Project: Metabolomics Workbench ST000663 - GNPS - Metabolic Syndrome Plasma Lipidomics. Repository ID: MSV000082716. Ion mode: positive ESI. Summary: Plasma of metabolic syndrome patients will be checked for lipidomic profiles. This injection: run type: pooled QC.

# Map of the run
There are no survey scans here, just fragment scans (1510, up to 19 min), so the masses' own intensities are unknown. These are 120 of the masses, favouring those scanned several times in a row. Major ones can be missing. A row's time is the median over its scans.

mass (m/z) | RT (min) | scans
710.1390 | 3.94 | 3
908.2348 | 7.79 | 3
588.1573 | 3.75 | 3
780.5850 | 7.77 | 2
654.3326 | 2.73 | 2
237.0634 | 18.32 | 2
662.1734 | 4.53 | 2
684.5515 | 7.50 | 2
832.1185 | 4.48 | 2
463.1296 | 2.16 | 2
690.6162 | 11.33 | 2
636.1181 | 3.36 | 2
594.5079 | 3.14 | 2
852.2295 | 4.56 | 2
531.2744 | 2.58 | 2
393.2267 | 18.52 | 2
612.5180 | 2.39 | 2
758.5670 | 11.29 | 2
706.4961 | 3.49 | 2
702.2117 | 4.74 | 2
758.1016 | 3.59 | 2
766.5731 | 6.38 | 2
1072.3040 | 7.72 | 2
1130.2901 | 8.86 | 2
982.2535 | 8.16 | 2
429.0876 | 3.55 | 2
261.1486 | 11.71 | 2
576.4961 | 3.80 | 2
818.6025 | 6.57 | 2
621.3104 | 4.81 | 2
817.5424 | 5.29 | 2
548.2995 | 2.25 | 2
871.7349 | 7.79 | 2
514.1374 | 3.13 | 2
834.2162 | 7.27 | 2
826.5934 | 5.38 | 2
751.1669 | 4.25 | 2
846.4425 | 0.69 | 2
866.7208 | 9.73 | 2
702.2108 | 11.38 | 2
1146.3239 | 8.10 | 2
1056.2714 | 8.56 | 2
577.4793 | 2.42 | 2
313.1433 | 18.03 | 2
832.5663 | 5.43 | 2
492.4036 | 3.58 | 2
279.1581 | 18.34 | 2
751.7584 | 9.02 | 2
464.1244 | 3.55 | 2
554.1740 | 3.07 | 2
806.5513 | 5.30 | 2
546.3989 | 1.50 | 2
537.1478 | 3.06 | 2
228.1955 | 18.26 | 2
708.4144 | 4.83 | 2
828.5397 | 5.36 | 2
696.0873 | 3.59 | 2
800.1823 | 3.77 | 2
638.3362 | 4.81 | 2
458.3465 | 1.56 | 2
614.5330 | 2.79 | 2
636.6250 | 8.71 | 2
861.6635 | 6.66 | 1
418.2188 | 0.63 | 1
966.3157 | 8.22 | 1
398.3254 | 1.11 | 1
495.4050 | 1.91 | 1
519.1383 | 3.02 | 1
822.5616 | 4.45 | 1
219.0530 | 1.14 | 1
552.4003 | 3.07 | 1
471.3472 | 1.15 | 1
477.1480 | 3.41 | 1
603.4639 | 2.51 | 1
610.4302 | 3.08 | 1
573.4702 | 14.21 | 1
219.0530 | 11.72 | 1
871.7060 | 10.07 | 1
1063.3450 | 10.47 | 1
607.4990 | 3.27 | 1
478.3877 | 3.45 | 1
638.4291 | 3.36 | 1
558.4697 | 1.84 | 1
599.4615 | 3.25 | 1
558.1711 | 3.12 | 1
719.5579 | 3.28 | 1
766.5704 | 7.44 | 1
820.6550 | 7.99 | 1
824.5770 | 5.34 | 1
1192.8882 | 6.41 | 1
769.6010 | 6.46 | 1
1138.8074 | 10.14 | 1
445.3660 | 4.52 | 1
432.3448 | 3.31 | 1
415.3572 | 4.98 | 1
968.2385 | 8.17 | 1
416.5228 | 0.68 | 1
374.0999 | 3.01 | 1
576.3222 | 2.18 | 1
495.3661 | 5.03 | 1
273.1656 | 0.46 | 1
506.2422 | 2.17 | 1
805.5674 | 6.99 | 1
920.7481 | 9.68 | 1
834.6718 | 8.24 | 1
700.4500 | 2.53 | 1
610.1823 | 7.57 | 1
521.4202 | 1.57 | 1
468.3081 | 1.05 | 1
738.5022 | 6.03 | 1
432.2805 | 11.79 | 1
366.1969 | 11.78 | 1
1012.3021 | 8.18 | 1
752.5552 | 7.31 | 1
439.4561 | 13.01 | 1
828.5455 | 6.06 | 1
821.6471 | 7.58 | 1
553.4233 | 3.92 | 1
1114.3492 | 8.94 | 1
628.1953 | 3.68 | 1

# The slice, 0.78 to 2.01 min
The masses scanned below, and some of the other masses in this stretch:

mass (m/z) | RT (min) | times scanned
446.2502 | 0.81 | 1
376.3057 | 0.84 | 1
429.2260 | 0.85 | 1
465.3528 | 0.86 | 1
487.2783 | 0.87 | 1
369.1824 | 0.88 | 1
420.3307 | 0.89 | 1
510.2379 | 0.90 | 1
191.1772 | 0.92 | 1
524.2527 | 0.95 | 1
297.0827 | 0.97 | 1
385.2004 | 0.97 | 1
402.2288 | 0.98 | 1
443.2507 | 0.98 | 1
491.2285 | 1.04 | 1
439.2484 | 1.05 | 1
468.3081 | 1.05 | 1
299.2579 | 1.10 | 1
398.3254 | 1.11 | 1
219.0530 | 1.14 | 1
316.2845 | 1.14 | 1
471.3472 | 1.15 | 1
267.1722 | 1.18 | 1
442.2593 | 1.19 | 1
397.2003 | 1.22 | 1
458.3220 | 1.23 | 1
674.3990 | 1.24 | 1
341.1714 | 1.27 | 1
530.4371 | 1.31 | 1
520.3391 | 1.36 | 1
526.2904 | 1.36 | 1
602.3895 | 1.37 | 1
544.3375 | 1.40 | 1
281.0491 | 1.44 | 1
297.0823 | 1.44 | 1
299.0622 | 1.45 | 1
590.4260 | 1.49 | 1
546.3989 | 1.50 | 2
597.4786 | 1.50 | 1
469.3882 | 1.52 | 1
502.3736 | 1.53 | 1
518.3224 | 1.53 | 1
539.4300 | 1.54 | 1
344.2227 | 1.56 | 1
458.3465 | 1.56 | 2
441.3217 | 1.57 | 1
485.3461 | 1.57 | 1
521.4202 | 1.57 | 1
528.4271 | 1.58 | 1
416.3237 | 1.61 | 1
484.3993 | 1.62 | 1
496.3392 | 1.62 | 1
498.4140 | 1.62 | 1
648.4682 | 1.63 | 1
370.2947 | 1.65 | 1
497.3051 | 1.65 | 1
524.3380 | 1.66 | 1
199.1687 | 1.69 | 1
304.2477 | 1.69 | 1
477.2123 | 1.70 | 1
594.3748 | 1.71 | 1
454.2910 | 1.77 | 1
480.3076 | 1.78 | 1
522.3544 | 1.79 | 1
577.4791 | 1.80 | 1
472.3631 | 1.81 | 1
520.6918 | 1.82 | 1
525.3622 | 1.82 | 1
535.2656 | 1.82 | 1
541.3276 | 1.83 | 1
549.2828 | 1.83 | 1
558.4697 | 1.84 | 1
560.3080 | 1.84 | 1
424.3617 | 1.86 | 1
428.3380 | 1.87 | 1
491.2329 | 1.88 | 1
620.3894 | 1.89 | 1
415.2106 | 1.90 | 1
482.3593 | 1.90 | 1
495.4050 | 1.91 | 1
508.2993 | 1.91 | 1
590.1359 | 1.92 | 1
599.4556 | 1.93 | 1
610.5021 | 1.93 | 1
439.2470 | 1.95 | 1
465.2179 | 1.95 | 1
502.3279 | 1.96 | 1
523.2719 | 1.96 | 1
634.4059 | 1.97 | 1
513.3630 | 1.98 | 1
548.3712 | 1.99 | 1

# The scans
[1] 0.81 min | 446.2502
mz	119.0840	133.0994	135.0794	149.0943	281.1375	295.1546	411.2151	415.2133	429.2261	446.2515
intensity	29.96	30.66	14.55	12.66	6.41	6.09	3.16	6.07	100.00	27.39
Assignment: Ion formula probably C25H36NO6+. This scan alone may not settle the call.
Peak assignments: 135.0794 C9H11O+; 281.1375 C15H21O5+; 295.1546 C16H23O5+; 415.2133 C24H31O6+; 429.2261 C25H33O6+; 446.2515 C25H36NO6+ (precursor)
Ranked candidates for C25H32O6 [M+NH4]+: Cc1ccc(C2OC(C(O)CO)C3OC(c4ccc(C)c(C)c4)OC(C)C3O2)cc1C: 0.07; Cc1ccc(C2OC3COC(c4ccc(C(C)C)cc4)OC3C(C(O)CO)O2)cc1C: 0.05; Cc1ccc(C2OCC3OC(c4ccc(C(C)C)cc4)OC(C(O)CO)C3O2)cc1C: 0.03; none of these: 0.85

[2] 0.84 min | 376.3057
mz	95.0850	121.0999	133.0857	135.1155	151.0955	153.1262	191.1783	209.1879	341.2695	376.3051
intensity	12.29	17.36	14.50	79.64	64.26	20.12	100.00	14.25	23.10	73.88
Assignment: Ion formula probably C20H42NO5+.
Peak assignments: 95.0850 C7H11+; 151.0955 C6H15O4+; 153.1262 C10H17O+; 191.1783 C14H23+; 341.2695 C20H37O4+; 376.3051 C20H42NO5+ (precursor)

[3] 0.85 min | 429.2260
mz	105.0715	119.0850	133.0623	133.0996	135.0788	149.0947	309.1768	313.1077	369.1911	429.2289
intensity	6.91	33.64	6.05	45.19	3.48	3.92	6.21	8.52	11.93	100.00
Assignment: Low-mass fragments fit 119.0850 C9H11+. No formula scored well. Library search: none.

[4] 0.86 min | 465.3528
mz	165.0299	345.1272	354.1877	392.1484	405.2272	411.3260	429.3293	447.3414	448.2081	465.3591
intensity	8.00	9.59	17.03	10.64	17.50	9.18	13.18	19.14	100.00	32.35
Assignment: Ion formula probably C28H49O5+. This scan alone may not settle the call. Some main peaks are unassigned, so the spectrum may be mixed.

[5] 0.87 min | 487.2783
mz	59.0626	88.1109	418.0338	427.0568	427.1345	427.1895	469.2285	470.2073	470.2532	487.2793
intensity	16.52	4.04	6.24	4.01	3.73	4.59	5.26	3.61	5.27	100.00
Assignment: Mass differences fit NH3 to 470.2532. Low-mass fragments fit 88.1109 C5H14N+. No formula scored well. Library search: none.

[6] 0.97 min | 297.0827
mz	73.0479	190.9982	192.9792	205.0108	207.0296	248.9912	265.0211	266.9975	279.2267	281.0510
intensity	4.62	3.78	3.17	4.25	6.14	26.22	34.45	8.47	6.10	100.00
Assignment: Reads as siloxane background ion.

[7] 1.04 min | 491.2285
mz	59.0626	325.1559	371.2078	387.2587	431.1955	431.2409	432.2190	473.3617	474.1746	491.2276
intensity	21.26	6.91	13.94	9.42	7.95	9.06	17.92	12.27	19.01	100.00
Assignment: No formula scored well. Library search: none.

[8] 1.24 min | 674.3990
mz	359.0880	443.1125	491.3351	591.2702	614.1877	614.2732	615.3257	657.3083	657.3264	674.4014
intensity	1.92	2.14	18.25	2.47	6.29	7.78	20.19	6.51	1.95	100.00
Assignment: Ion formula probably C32H62NNaO10P+.
Peak assignments: 615.3257 C29H53NaO10P+; 674.4014 C32H62NNaO10P+ (precursor)

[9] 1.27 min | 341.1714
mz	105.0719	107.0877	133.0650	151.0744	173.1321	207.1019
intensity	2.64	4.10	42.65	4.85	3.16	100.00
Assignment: Ion C21H25O4+, likely [M+H]+ of C21H24O4; structure open.
Peak assignments: 133.0650 C9H9O+; 151.0744 C9H11O2+; 207.1019 C12H15O3+
Ranked candidates for C21H24O4 [M+H]+: Bisphenol A diglycidyl ether, CC(C)(c1ccc(OCC2CO2)cc1)c1ccc(OCC2CO2)cc1: 0.16; none of these: 0.84

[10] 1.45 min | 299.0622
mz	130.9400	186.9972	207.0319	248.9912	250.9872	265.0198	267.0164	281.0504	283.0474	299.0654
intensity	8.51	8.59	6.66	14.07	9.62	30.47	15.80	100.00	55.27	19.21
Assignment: Reads as siloxane background ion.

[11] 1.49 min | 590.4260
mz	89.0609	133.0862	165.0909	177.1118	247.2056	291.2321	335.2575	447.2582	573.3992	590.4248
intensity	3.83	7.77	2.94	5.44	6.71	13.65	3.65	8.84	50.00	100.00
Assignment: Ion C31H60NO9+, likely [M+NH4]+ of C31H56O9; structure open.
Peak assignments: 165.0909 C10H13O2+; 247.2056 C17H27O+; 291.2321 C19H31O2+; 447.2582 C22H39O9+; 573.3992 C31H57O9+; 590.4248 C31H60NO9+ (precursor)
Ranked candidates for C31H56O9 [M+NH4]+: CCCCCCCCCc1ccc(OCCOCCOCCOCCOCCOCCOCCOCCO)cc1: 0.43; CCCCCCC(C)(C)c1ccc(OCCOCCOCCOCCOCCOCCOCCOCCO)cc1: 0.11; CCCCC(CCCC)c1ccc(OCCOCCOCCOCCOCCOCCOCCOCCO)cc1: 0.04; CCC(C)CCC(CC)c1ccc(OCCOCCOCCOCCOCCOCCOCCOCCO)cc1: 0.04; none of these: 0.38

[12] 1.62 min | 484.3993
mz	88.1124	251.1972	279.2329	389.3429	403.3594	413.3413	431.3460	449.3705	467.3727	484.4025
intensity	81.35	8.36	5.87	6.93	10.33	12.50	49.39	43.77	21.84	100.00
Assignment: Ion formula probably C28H54NO5+.
Peak assignments: 88.1124 C5H14N+; 279.2329 C18H31O2+; 389.3429 C26H45O2+; 403.3594 C27H47O2+; 413.3413 C28H45O2+; 467.3727 C28H51O5+; 484.4025 C28H54NO5+ (precursor)

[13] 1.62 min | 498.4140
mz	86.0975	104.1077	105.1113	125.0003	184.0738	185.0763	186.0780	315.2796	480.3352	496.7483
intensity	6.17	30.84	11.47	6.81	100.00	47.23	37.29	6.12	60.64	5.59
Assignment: Low-mass fragments fit 104.1077 C5H14NO+, 86.0975 C5H12N+. Possible markers: 104.1077 (choline). No formula scored well. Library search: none.

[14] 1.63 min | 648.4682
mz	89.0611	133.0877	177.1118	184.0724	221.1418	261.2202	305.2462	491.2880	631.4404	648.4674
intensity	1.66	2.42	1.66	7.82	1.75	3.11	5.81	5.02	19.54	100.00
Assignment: Mass differences fit NH3 to 631.4404. Tentative formulas, best first: C38H63N3NaO4+, score 0.17. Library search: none.

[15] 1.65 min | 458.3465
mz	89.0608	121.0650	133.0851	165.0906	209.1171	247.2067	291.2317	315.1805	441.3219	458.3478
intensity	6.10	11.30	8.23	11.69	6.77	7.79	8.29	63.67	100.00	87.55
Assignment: Ion C25H48NO6+, likely [M+NH4]+ of C25H44O6; structure open.
Peak assignments: 121.0650 C8H9O+; 165.0906 C10H13O2+; 209.1171 C12H17O3+; 247.2067 C17H27O+; 315.1805 C16H27O6+; 441.3219 C25H45O6+; 458.3478 C25H48NO6+ (precursor)
Ranked candidates for C25H44O6 [M+NH4]+: CCCCCCC(C)(C)c1ccc(OCCOCCOCCOCCOCCO)cc1: 0.50; CCCCCCCCCc1ccc(OCCOCCOCCOCCOCCO)cc1: 0.06; CCC(C)CCC(CC)c1ccc(OCCOCCOCCOCCOCCO)cc1: 0.04; CCCCCC(C)(CC)c1ccc(OCCOCCOCCOCCOCCO)cc1: 0.04; none of these: 0.36

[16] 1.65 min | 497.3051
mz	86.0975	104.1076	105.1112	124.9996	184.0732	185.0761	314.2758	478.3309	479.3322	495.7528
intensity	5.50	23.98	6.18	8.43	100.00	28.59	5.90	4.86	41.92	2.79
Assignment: Low-mass fragments fit 104.1076 C5H14NO+, 86.0975 C5H12N+. Possible markers: 104.1076 (choline). No formula scored well. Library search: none.

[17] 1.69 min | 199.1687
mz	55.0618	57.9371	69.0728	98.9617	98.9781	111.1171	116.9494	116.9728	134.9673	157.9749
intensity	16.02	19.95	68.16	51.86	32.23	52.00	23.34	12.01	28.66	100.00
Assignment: Low-mass fragments fit 111.1171 C8H15+. No formula scored well. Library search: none.

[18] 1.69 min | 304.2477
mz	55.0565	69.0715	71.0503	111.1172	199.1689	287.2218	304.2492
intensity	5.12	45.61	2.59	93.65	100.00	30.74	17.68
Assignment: Likely 2,2,4-Trimethyl-1,3-pentadienol diisobutyrate, CC(C)C(=O)OCC(C)(C)C(OC(=O)C(C)C)C(C)C (C16H30O4, [M+NH4]+).
Peak assignments: 111.1172 C8H15+; 199.1689 C12H23O2+; 287.2218 C16H31O4+; 304.2492 C16H34NO4+ (precursor)
Ranked candidates for C16H30O4 [M+NH4]+: 2,2,4-Trimethyl-1,3-pentadienol diisobutyrate, CC(C)C(=O)OCC(C)(C)C(OC(=O)C(C)C)C(C)C: 0.89; none of these: 0.11

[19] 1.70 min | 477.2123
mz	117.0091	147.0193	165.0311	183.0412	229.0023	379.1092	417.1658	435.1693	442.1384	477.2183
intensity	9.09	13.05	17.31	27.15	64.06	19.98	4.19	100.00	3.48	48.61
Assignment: Ion formula probably C22H39O7P2+.
Peak assignments: 147.0193 C5H8O3P+; 165.0311 C5H10O4P+; 229.0023 C5H11O6P2+; 379.1092 C15H25O7P2+; 435.1693 C19H33O7P2+; 477.2183 C22H39O7P2+ (precursor)

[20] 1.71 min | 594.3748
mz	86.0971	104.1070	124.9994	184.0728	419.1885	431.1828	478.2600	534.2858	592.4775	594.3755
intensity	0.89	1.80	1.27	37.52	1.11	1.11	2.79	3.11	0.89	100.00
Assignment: Tentatively the lipid PC 21:1;O (C29H56NO9P, [M+H]+).
Peak assignments: 104.1070 C5H14NO+; 184.0728 C5H15NO4P+; 594.3755 C29H57NO9P+ (precursor)

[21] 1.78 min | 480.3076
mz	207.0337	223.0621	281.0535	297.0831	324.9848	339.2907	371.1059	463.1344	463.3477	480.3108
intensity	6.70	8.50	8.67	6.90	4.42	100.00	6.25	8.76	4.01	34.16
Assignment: Fragments are those of a lysophosphatidylethanolamine. Mass fits LPE 18:1, C23H46NO7P, as [M+H]+. Double-bond position and branching are not determined.
Peak assignments: 339.2907 C21H39O3+; 480.3108 C23H47NO7P+ (precursor)

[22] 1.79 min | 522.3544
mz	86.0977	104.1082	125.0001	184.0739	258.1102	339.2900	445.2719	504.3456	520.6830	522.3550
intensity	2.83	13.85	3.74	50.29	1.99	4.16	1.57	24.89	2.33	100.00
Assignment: Fragments are those of a lysophosphatidylcholine. Mass fits LPC 18:1, C26H52NO7P, as [M+H]+.
Peak assignments: 125.0001 C2H6O4P+; 184.0739 C5H15NO4P+; 339.2900 C21H39O3+; 504.3456 C26H51NO6P+; 522.3550 C26H53NO7P+ (precursor)

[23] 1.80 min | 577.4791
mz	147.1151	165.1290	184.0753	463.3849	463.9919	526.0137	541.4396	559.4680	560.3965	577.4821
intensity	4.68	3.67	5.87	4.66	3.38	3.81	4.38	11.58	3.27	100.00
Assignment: Mass differences fit H2O to 559.4680. No formula scored well. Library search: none.

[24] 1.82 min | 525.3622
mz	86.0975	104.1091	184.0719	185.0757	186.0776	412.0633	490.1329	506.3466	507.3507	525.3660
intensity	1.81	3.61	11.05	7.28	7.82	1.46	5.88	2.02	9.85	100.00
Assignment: Mass differences fit H2O to 507.3507. Low-mass fragments fit 86.0975 C5H12N+. No formula scored well. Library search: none.

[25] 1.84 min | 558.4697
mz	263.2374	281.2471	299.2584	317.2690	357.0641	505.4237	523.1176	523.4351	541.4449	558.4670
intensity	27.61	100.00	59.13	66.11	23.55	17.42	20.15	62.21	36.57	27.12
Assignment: Ion formula probably C32H64NO6+.
Peak assignments: 263.2374 C18H31O+; 281.2471 C18H33O2+; 299.2584 C18H35O3+; 317.2690 C18H37O4+; 505.4237 C32H57O4+; 523.4351 C32H59O5+; 541.4449 C32H61O6+; 558.4670 C32H64NO6+ (precursor)

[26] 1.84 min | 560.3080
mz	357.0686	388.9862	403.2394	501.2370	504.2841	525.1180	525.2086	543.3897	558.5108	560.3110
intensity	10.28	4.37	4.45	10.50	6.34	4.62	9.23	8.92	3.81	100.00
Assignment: Comes out with scan 22, and together they fit one molecule, C26H52NO7P, as [M+H]+ there and [M+K]+ here. The ion is then C26H52KNO7P+.

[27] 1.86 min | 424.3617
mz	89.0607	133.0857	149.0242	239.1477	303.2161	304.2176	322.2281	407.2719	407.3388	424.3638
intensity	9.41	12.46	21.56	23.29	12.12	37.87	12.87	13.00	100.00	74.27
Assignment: [M+NH4]+ of C22H46O6; probably Laureth-5, CCCCCCCCCCCCOCCOCCOCCOCCOCCO or a near isomer.
Peak assignments: 239.1477 C10H23O6+; 407.3388 C22H47O6+; 424.3638 C22H50NO6+ (precursor)

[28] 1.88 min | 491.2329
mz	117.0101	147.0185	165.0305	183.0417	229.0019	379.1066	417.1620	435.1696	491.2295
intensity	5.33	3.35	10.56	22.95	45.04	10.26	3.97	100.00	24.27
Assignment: Ion formula probably C23H41O7P2+.
Peak assignments: 165.0305 C5H10O4P+; 229.0019 C5H11O6P2+; 379.1066 C15H25O7P2+; 435.1696 C19H33O7P2+; 491.2295 C23H41O7P2+ (precursor)

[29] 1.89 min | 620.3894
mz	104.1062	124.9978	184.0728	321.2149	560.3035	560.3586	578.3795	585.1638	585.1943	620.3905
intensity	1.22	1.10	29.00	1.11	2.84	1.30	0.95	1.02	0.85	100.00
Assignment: Composition C31H59NO9P+; not identified further.
Peak assignments: 104.1062 C5H14NO+; 184.0728 C5H15NO4P+; 620.3905 C31H59NO9P+ (precursor)

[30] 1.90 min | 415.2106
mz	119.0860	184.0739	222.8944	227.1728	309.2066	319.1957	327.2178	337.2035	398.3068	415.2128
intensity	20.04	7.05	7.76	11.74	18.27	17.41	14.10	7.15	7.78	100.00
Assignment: Low-mass fragments fit 119.0860 C9H11+. No formula scored well. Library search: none.

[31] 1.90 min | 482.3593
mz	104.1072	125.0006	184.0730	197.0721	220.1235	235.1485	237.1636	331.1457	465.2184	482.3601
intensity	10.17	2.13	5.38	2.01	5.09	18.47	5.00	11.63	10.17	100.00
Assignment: Composition C24H53NO6P+; not identified further.

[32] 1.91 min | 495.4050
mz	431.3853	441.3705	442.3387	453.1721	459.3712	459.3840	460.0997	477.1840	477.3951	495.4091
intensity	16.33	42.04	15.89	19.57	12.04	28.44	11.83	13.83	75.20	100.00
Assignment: Mass differences fit H2O to 477.3951, 2 H2O to 459.3840. No formula scored well. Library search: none.

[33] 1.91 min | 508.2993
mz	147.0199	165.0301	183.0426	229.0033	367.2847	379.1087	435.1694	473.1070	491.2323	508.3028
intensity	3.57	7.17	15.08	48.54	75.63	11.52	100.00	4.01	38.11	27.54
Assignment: Composition C24H47NO8P+; not identified further.

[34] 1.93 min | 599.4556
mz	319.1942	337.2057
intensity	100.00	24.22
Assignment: Tentative formulas, best first: C40H59N2O2+, score 0.11. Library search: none.

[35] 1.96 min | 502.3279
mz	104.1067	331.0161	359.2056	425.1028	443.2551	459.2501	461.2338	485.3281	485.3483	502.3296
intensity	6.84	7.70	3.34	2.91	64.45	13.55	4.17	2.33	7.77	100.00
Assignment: Tentatively the lipid LPC O-16:1 (C24H50NO6P, [M+Na]+). This scan alone may not settle the call.
Peak assignments: 104.1067 C5H14NO+; 443.2551 C21H41NaO6P+; 502.3296 C24H50NNaO6P+ (precursor)

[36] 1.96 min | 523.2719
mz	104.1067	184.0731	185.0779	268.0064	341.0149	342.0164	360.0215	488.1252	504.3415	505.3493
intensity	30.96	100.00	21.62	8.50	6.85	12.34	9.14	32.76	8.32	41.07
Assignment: Low-mass fragments fit 104.1067 C5H14NO+. Possible markers: 104.1067 (choline). No formula scored well. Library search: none.

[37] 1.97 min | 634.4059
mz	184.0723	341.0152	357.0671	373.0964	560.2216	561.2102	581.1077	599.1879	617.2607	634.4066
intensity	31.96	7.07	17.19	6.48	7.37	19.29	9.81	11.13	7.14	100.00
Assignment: Ion formula probably C32H61NO9P+.

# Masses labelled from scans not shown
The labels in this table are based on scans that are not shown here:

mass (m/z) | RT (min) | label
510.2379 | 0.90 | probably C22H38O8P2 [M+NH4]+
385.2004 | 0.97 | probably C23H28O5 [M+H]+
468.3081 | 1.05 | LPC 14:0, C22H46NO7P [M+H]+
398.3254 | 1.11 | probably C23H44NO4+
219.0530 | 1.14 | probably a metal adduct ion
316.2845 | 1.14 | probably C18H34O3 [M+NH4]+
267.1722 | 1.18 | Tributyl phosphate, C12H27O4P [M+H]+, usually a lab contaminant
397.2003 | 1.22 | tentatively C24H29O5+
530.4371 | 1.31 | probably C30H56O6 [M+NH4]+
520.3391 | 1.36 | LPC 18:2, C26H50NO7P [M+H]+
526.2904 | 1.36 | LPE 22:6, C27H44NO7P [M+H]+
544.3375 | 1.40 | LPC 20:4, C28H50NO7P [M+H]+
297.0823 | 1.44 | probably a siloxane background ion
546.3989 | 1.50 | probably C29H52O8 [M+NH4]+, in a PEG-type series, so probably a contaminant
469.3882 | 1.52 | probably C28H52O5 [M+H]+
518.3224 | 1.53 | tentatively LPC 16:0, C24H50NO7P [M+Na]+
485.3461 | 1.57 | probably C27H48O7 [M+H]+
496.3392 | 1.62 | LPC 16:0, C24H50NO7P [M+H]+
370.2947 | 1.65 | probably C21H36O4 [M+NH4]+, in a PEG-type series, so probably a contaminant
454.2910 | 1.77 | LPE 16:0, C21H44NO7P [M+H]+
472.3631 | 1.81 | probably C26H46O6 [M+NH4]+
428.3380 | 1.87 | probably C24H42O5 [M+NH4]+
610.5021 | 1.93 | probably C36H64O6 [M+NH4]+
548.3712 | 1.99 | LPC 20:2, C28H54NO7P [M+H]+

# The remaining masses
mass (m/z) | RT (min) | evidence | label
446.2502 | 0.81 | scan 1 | tentatively C25H36NO6+
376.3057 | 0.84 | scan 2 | tentatively C20H42NO5+
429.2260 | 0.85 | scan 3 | not assigned
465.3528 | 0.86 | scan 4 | tentatively C28H49O5+ (the spectrum may be mixed)
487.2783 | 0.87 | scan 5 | not assigned
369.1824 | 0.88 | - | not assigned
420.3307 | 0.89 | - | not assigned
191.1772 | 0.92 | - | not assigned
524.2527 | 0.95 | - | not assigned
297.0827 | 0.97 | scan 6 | probably a siloxane background ion
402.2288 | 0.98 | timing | probably [M+NH4]+ of the molecule that gives 385.2004 (C23H28O5)
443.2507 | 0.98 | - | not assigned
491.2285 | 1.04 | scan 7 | not assigned
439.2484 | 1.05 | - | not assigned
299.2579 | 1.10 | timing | probably [M+H]+ of the molecule that gives 316.2845 (C18H34O3)
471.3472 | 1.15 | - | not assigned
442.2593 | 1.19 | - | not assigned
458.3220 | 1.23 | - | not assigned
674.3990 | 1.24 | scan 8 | tentatively C32H62NNaO10P+
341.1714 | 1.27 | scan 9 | probably C21H24O4 [M+H]+
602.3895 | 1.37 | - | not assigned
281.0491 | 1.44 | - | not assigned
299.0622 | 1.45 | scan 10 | probably a siloxane background ion
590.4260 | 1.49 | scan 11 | probably C31H56O9 [M+NH4]+, in a PEG-type series, so probably a contaminant
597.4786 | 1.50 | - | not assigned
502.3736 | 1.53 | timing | probably [M+NH4]+ of the molecule that gives 485.3461 (C27H48O7)
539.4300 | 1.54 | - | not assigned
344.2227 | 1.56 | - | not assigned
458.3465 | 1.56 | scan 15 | probably C25H44O6 [M+NH4]+, in a PEG-type series, so probably a contaminant
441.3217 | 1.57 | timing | probably [M+H]+ of the molecule that gives 458.3465 (C25H44O6), in a PEG-type series, so probably a contaminant
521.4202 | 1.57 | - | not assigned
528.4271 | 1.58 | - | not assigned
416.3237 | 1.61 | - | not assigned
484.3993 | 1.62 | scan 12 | tentatively C28H54NO5+
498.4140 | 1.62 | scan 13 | not assigned
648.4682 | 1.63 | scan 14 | not assigned
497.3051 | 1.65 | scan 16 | not assigned
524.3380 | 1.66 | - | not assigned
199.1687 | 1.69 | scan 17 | not assigned
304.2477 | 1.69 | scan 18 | likely 2,2,4-Trimethyl-1,3-pentadienol diisobutyrate, C16H30O4 [M+NH4]+, usually a lab contaminant
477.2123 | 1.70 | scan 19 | tentatively C22H39O7P2+
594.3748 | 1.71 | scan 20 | tentatively PC 21:1;O, C29H56NO9P [M+H]+
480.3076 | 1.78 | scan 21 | LPE 18:1, C23H46NO7P [M+H]+
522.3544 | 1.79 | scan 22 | LPC 18:1, C26H52NO7P [M+H]+
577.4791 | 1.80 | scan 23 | not assigned
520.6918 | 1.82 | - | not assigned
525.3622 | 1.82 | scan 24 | not assigned
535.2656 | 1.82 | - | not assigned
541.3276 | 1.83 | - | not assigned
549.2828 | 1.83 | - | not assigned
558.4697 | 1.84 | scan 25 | tentatively C32H64NO6+
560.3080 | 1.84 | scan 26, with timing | probably [M+K]+ of the molecule that gives 522.3544 (LPC 18:1)
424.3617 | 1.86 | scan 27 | likely Laureth-5 or an isomer, C22H46O6 [M+NH4]+, usually a lab contaminant
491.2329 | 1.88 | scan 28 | tentatively C23H41O7P2+
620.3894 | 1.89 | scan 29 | C31H59NO9P+
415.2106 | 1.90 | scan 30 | not assigned
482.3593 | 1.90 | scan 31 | probably C24H53NO6P+
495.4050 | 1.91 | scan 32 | not assigned
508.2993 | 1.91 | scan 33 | probably C24H47NO8P+
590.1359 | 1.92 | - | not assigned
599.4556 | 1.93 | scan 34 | not assigned
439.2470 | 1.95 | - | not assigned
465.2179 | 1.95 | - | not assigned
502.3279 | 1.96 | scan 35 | tentatively LPC O-16:1, C24H50NO6P [M+Na]+
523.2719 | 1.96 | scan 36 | not assigned
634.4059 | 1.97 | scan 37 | tentatively C32H61NO9P+
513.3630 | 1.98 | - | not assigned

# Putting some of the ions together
- At 0.97 min, 2 masses probably come from one molecule, C23H28O5: 385.2004 [M+H]+ and 402.2288 [M+NH4]+.
- At 1.14 min, 2 masses probably come from one molecule, C18H34O3: 316.2845 [M+NH4]+ and 299.2579 [M+H]+.
- At 1.56 min, 2 masses probably come from one molecule, C25H44O6, in a PEG-type series, so probably a contaminant: 458.3465 [M+NH4]+ and 441.3217 [M+H]+.
- At 1.57 min, 2 masses probably come from one molecule, C27H48O7: 485.3461 [M+H]+ and 502.3736 [M+NH4]+.
- At 1.79 min, 2 masses probably come from one molecule, LPC 18:1 (C26H52NO7P): 522.3544 [M+H]+ and 560.3080 [M+K]+.